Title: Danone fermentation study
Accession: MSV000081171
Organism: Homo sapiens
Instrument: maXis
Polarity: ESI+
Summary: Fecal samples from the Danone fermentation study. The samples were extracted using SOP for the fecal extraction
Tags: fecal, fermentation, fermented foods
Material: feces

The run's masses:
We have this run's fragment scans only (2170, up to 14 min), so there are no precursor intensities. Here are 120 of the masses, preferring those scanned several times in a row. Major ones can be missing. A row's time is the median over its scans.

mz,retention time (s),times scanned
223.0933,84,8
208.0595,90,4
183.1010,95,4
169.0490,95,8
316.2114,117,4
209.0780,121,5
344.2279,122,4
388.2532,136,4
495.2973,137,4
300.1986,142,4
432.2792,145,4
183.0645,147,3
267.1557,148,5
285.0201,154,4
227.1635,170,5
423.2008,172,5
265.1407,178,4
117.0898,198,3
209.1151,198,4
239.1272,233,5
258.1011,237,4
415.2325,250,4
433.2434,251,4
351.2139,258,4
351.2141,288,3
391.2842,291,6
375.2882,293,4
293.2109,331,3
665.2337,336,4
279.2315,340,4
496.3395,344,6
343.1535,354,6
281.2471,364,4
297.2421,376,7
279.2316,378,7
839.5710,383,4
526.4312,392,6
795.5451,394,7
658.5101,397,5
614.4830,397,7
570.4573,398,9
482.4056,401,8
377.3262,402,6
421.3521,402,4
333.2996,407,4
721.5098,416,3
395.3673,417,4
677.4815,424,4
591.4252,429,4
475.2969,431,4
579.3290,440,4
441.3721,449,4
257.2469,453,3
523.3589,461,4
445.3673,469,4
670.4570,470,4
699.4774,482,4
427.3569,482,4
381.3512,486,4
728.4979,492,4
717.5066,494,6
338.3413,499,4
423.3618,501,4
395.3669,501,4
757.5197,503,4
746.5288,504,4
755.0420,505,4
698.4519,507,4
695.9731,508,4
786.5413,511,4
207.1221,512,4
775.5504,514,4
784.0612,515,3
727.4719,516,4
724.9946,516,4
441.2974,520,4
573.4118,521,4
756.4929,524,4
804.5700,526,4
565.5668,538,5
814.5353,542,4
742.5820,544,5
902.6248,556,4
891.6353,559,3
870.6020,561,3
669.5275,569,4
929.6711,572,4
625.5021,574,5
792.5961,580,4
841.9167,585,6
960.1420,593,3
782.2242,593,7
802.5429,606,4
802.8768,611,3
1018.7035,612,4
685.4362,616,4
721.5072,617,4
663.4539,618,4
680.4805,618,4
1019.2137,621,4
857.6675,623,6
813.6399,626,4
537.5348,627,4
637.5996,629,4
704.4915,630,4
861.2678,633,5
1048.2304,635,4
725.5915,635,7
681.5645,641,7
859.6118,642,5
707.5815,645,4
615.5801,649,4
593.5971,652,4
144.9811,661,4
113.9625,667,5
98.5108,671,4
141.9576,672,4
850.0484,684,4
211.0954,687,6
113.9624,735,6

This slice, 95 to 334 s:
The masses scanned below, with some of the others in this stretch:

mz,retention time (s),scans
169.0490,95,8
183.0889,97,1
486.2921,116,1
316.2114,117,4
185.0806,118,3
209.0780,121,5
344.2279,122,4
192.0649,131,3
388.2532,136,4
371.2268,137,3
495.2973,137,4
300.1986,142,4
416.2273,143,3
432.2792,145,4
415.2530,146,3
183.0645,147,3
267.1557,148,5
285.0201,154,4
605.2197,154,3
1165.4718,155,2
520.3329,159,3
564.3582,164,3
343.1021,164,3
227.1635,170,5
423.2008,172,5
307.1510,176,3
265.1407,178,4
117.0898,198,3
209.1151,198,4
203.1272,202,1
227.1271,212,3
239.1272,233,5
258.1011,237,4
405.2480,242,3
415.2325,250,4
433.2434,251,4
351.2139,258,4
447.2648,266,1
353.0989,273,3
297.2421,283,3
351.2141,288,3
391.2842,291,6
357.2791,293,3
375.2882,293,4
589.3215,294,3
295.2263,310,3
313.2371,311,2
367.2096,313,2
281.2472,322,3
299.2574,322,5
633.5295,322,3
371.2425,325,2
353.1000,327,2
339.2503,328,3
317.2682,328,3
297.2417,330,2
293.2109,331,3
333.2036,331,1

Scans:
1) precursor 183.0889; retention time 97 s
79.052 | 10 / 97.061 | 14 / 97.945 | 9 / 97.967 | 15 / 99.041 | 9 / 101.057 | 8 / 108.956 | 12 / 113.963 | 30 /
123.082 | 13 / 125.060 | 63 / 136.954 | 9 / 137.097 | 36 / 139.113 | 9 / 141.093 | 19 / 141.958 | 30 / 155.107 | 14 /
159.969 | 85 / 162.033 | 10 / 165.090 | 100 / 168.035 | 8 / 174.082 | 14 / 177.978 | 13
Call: By mass alone: 137.097 C9H13O+, 125.060 C7H9O2+.

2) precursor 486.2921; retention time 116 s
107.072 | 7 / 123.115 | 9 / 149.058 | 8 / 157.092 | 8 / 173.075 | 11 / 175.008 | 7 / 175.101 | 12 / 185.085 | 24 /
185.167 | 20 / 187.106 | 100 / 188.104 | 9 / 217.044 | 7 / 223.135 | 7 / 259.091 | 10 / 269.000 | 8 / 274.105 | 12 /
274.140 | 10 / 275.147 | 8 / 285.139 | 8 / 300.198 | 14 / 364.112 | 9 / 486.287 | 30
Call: C22H40N5O7+; most likely C22H39N5O7 as [M+H]+. No structure assigned. This scan alone may not settle the call.
Peak formulas, by exact mass:
486.287 precursor
285.139 C8H21N4O7+
275.147 C13H23O6+
274.105 C12H18O7+•
259.091 C10H15N2O6+
217.044 C7H9N2O6+
187.106 C8H15N2O3+
149.058 C9H9O2+
Possible structures for C22H39N5O7 [M+H]+ (probability):
CC(C)CC(NC(=O)C(N)C(C)C)C(=O)NC(CO)C(=O)N1CCCC1C(=O)NC(C)C(=O)O, p=28%
CCC(C)C(NC(=O)C(N)C(C)C)C(=O)NC(CO)C(=O)N1CCCC1C(=O)NC(C)C(=O)O (in silico), p=4%
none of these, p=68%

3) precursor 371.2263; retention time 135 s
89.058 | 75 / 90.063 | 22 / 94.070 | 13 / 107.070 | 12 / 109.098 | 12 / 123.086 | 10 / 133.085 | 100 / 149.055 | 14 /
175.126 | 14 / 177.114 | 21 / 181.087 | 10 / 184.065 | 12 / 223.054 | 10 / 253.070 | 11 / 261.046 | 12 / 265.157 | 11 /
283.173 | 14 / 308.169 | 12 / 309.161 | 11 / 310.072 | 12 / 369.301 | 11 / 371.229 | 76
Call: Ion formula probably C16H35O9+.

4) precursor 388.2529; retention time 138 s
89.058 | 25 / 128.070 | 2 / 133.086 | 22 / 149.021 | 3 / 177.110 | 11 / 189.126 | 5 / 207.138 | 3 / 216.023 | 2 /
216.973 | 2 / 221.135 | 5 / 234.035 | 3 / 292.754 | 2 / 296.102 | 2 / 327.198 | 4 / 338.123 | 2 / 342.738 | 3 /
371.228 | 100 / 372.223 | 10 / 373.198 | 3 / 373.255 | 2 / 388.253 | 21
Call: [M+NH4]+ of C16H34O9, probably Octaethylene glycol, OCCOCCOCCOCCOCCOCCOCCOCCO.
Peak formulas, by exact mass:
388.253 precursor
372.223 C15H34NO9+ loss of CH4
371.228 C16H35O9+ loss of NH3
189.126 C13H17O+
133.086 C6H13O3+ (*CCOCCOCCO)
89.058 C4H9O2+ (*CCOCCO)
Possible structures for C16H34O9 [M+NH4]+ (probability):
Octaethylene glycol, OCCOCCOCCOCCOCCOCCOCCOCCO, p=87%
none of these, p=13%

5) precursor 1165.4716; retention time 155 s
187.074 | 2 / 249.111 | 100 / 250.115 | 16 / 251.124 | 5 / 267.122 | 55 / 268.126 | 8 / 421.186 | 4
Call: The ion is C56H77O26+.
Peak formulas, by exact mass:
267.122 C14H19O5+
249.111 C14H17O4+

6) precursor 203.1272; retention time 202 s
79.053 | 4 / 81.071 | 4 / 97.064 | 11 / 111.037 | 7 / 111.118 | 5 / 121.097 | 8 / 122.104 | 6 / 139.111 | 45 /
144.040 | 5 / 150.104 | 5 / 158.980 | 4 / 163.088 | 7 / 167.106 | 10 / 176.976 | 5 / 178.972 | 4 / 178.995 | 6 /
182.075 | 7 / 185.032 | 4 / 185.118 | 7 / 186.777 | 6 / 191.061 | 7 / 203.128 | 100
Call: C10H19O4+; most likely C10H18O4 as [M+H]+. No structure assigned.
Peak formulas, by exact mass:
203.128 precursor
185.118 C10H17O3+ loss of H2O
167.106 C10H15O2+ loss of 2 H2O
150.104 C10H14O+•
139.111 C9H15O+ loss of CH2O2 + H2O
97.064 C6H9O+
81.071 C6H9+
79.053 C6H7+

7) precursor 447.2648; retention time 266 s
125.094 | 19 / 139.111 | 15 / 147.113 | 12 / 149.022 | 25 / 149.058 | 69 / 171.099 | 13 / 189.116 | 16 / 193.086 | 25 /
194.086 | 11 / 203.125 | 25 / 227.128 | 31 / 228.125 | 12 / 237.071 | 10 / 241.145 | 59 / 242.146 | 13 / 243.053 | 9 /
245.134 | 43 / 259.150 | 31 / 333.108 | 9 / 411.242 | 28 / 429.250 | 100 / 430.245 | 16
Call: Precursor loses 2 H2O to 411.242.

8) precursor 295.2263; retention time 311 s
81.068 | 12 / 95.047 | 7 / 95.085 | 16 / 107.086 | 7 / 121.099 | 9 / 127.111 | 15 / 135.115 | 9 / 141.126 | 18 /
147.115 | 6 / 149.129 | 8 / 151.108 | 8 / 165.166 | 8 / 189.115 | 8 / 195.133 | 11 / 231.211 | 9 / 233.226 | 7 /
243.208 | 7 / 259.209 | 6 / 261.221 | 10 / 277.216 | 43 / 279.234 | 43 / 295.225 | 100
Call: The ion is C18H31O3+.

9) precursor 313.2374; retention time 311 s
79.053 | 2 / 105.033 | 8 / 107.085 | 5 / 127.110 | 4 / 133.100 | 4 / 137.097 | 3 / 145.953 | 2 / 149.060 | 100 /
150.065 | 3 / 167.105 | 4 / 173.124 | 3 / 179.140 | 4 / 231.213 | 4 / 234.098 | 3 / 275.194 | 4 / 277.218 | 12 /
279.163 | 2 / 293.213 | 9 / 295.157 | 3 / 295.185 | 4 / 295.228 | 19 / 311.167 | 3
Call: Ion formula probably C18H33O4+. This scan alone may not settle the call.
Peak formulas, by exact mass:
149.060 C9H9O2+
133.100 C10H13+
107.085 C8H11+
105.033 C7H5O+

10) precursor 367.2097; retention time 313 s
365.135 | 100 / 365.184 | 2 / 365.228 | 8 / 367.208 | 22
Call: Ion formula probably C20H31O6+. This ion alone may not settle the call. Some main peaks are unassigned, so the spectrum may be mixed.

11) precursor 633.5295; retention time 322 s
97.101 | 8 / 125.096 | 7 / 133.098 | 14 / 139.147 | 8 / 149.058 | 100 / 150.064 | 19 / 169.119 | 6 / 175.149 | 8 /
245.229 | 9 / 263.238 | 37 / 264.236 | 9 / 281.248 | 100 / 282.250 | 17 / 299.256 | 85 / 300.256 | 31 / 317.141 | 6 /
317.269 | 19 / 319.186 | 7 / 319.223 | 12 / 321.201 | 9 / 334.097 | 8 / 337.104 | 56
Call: Ion formula probably C36H73O8+.
Peak formulas, by exact mass:
319.223 C20H31O3+
317.269 C18H37O4+
299.256 C18H35O3+
281.248 C18H33O2+
149.058 C9H9O2+
139.147 C10H19+
125.096 C8H13O+
97.101 C7H13+

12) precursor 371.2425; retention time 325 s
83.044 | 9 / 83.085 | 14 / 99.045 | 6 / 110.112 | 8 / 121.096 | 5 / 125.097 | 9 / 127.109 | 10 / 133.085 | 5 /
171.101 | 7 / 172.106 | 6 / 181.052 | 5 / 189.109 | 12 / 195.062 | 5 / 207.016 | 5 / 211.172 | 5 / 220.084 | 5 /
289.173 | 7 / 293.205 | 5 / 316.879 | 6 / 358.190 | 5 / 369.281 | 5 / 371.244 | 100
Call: Ion formula probably C20H35O6+. This scan alone may not settle the call.

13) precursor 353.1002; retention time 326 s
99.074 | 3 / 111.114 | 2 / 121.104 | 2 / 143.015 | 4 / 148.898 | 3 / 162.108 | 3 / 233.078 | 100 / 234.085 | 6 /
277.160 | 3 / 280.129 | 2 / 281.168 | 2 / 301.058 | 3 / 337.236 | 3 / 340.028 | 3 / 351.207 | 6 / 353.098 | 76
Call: C18H18NaO6+; most likely C18H18O6 as [M+Na]+. No structure assigned. This scan alone may not settle the call.
Possible structures for C18H18O6 [M+Na]+ (probability):
O=C(OCCOCCOC(=O)c1ccccc1O)c1ccccc1 (in silico), p=18%
none of these, p=82%

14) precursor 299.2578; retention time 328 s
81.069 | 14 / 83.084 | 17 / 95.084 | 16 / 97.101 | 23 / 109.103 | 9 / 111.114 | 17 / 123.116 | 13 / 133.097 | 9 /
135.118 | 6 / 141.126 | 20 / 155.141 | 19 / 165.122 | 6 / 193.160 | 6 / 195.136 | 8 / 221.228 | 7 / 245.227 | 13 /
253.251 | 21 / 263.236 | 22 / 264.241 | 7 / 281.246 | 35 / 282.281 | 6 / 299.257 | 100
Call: The ion is C18H35O3+. This scan alone may not settle the call.
Peak formulas, by exact mass:
299.257 precursor
281.246 C18H33O2+ loss of H2O
263.236 C18H31O+ loss of 2 H2O
253.251 C17H33O+ loss of CH2O2
245.227 C18H29+ loss of 3 H2O
155.141 C10H19O+
141.126 C9H17O+
123.116 C9H15+
97.101 C7H13+
81.069 C6H9+
Possible structures for C18H34O3 [M+H]+ (probability):
FA 18:1+1O, CCCCCCCCC1OC1CCCCCCCC(=O)O, p=23%
10-Oxooctadecanoic acid, CCCCCCCCC(=O)CCCCCCCCC(=O)O, p=4%
none of these, p=73%

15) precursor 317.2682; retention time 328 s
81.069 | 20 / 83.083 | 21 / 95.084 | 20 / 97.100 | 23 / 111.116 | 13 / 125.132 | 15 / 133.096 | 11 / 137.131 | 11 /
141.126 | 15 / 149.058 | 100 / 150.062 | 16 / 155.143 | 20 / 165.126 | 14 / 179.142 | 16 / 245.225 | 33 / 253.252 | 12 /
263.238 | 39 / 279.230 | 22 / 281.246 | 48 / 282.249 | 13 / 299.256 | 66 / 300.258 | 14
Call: C18H37O4+; most likely C18H36O4 as [M+H]+. No structure assigned.

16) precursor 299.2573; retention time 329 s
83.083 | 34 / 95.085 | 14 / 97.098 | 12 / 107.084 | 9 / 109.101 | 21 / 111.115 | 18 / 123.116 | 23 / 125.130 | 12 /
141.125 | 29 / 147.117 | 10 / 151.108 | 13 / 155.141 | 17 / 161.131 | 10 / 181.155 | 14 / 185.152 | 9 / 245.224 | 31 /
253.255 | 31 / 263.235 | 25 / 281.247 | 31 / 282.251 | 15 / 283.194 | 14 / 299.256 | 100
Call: The ion is C18H35O3+.

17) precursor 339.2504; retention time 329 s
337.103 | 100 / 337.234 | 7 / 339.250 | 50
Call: Comes out with scan 15, and the two masses fit one molecule, C18H36O4, as [M+H]+ there and [M+Na]+ here. The ion is then C18H36NaO4+.

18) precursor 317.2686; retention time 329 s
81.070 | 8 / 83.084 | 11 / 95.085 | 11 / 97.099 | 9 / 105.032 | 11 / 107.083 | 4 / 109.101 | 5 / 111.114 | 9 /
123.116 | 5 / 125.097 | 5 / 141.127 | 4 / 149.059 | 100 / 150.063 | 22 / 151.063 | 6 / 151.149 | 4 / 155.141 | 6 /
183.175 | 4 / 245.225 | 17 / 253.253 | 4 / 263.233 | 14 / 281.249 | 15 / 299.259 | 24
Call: C18H37O4+; most likely C18H36O4 as [M+H]+. No structure assigned.

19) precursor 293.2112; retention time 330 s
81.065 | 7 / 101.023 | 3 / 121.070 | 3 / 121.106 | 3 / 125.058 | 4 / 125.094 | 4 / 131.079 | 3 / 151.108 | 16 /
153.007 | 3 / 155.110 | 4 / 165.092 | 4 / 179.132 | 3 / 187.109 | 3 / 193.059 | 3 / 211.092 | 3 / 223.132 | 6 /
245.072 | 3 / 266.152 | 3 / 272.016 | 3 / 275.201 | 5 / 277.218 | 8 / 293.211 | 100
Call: Ion formula probably C18H29O3+.

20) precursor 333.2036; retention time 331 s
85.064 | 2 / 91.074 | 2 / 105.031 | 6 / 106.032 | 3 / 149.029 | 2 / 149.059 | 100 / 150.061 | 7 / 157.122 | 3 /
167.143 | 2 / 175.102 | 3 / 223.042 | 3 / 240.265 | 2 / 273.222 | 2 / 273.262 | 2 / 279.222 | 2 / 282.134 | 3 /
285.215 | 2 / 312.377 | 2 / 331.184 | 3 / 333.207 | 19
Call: C20H29O4+; most likely C20H28O4 as [M+H]+. No structure assigned. This scan alone may not settle the call.
Peak formulas, by exact mass:
333.207 precursor
149.059 C9H9O2+

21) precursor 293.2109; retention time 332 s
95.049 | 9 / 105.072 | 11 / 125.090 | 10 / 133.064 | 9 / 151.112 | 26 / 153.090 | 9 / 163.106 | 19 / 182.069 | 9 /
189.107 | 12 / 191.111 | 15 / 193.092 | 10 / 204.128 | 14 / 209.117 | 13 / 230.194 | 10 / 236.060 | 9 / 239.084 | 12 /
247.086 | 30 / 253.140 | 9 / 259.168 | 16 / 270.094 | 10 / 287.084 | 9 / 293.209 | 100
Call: Ion formula probably C18H29O3+.

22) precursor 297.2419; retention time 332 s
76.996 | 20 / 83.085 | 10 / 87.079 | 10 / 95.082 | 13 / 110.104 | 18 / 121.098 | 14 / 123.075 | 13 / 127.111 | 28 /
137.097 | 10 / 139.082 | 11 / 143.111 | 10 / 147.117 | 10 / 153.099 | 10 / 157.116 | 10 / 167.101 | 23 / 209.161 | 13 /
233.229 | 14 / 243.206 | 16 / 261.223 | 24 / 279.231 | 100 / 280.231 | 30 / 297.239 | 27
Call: The ion is C18H33O3+.

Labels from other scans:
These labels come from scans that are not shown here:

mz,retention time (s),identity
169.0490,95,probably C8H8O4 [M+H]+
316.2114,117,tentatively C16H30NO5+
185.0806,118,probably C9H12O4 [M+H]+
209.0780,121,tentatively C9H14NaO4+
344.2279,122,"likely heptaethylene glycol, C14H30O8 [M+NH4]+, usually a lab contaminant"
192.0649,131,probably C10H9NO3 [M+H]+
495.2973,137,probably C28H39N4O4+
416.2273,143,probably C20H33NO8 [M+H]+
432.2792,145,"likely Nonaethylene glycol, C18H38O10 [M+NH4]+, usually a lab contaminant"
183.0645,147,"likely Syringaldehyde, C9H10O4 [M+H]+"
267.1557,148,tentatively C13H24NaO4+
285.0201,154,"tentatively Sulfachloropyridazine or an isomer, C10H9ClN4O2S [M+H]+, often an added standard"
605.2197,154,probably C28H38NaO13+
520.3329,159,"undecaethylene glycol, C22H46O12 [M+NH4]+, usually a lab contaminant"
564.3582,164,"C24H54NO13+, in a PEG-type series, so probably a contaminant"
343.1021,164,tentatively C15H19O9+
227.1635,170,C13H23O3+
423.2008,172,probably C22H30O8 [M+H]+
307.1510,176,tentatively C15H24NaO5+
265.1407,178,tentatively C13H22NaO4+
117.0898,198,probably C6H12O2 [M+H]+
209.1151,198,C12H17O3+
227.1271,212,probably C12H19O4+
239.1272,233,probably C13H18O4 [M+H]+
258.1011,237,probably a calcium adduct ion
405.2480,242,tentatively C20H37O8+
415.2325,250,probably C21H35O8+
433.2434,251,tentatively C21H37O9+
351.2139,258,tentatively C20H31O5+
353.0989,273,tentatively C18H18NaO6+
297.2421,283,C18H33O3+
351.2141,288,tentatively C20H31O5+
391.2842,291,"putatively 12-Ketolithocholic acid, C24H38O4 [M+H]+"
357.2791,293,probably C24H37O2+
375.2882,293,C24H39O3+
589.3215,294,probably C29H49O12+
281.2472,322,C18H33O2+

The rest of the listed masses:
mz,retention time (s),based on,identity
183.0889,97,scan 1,unknown
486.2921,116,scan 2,probably C22H39N5O7 [M+H]+
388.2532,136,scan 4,"likely Octaethylene glycol, C16H34O9 [M+NH4]+, usually a lab contaminant"
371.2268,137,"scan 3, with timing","probably [M+H]+ of the molecule that gives 388.2532 (likely Octaethylene glycol), usually a lab contaminant"
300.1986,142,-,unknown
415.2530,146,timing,"probably [M+H]+ of the molecule that gives 432.2792 (likely Nonaethylene glycol), usually a lab contaminant"
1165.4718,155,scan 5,C56H77O26+
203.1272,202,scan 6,probably C10H18O4 [M+H]+
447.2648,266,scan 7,unknown
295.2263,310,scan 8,probably C18H31O3+
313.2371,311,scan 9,tentatively C18H33O4+
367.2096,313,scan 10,tentatively C20H31O6+ (the spectrum may be mixed)
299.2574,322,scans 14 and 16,probably C18H35O3+
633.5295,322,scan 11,tentatively C36H73O8+
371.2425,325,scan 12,tentatively C20H35O6+
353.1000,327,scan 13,probably C18H18O6 [M+Na]+
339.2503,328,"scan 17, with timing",probably [M+Na]+ of the molecule that gives 317.2682 (C18H36O4)
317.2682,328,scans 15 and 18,probably C18H36O4 [M+H]+
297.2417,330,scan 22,probably C18H33O3+
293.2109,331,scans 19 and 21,tentatively C18H29O3+
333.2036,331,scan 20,probably C20H28O4 [M+H]+

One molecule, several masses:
- At 136 s, 2 masses probably come from one molecule, likely Octaethylene glycol (C16H34O9), usually a lab contaminant: 388.2532 [M+NH4]+ and 371.2268 [M+H]+.
- At 145 s, 2 masses probably come from one molecule, likely Nonaethylene glycol (C18H38O10), usually a lab contaminant: 432.2792 [M+NH4]+ and 415.2530 [M+H]+.
- At 328 s, 2 masses probably come from one molecule, C18H36O4: 317.2682 [M+H]+ and 339.2503 [M+Na]+.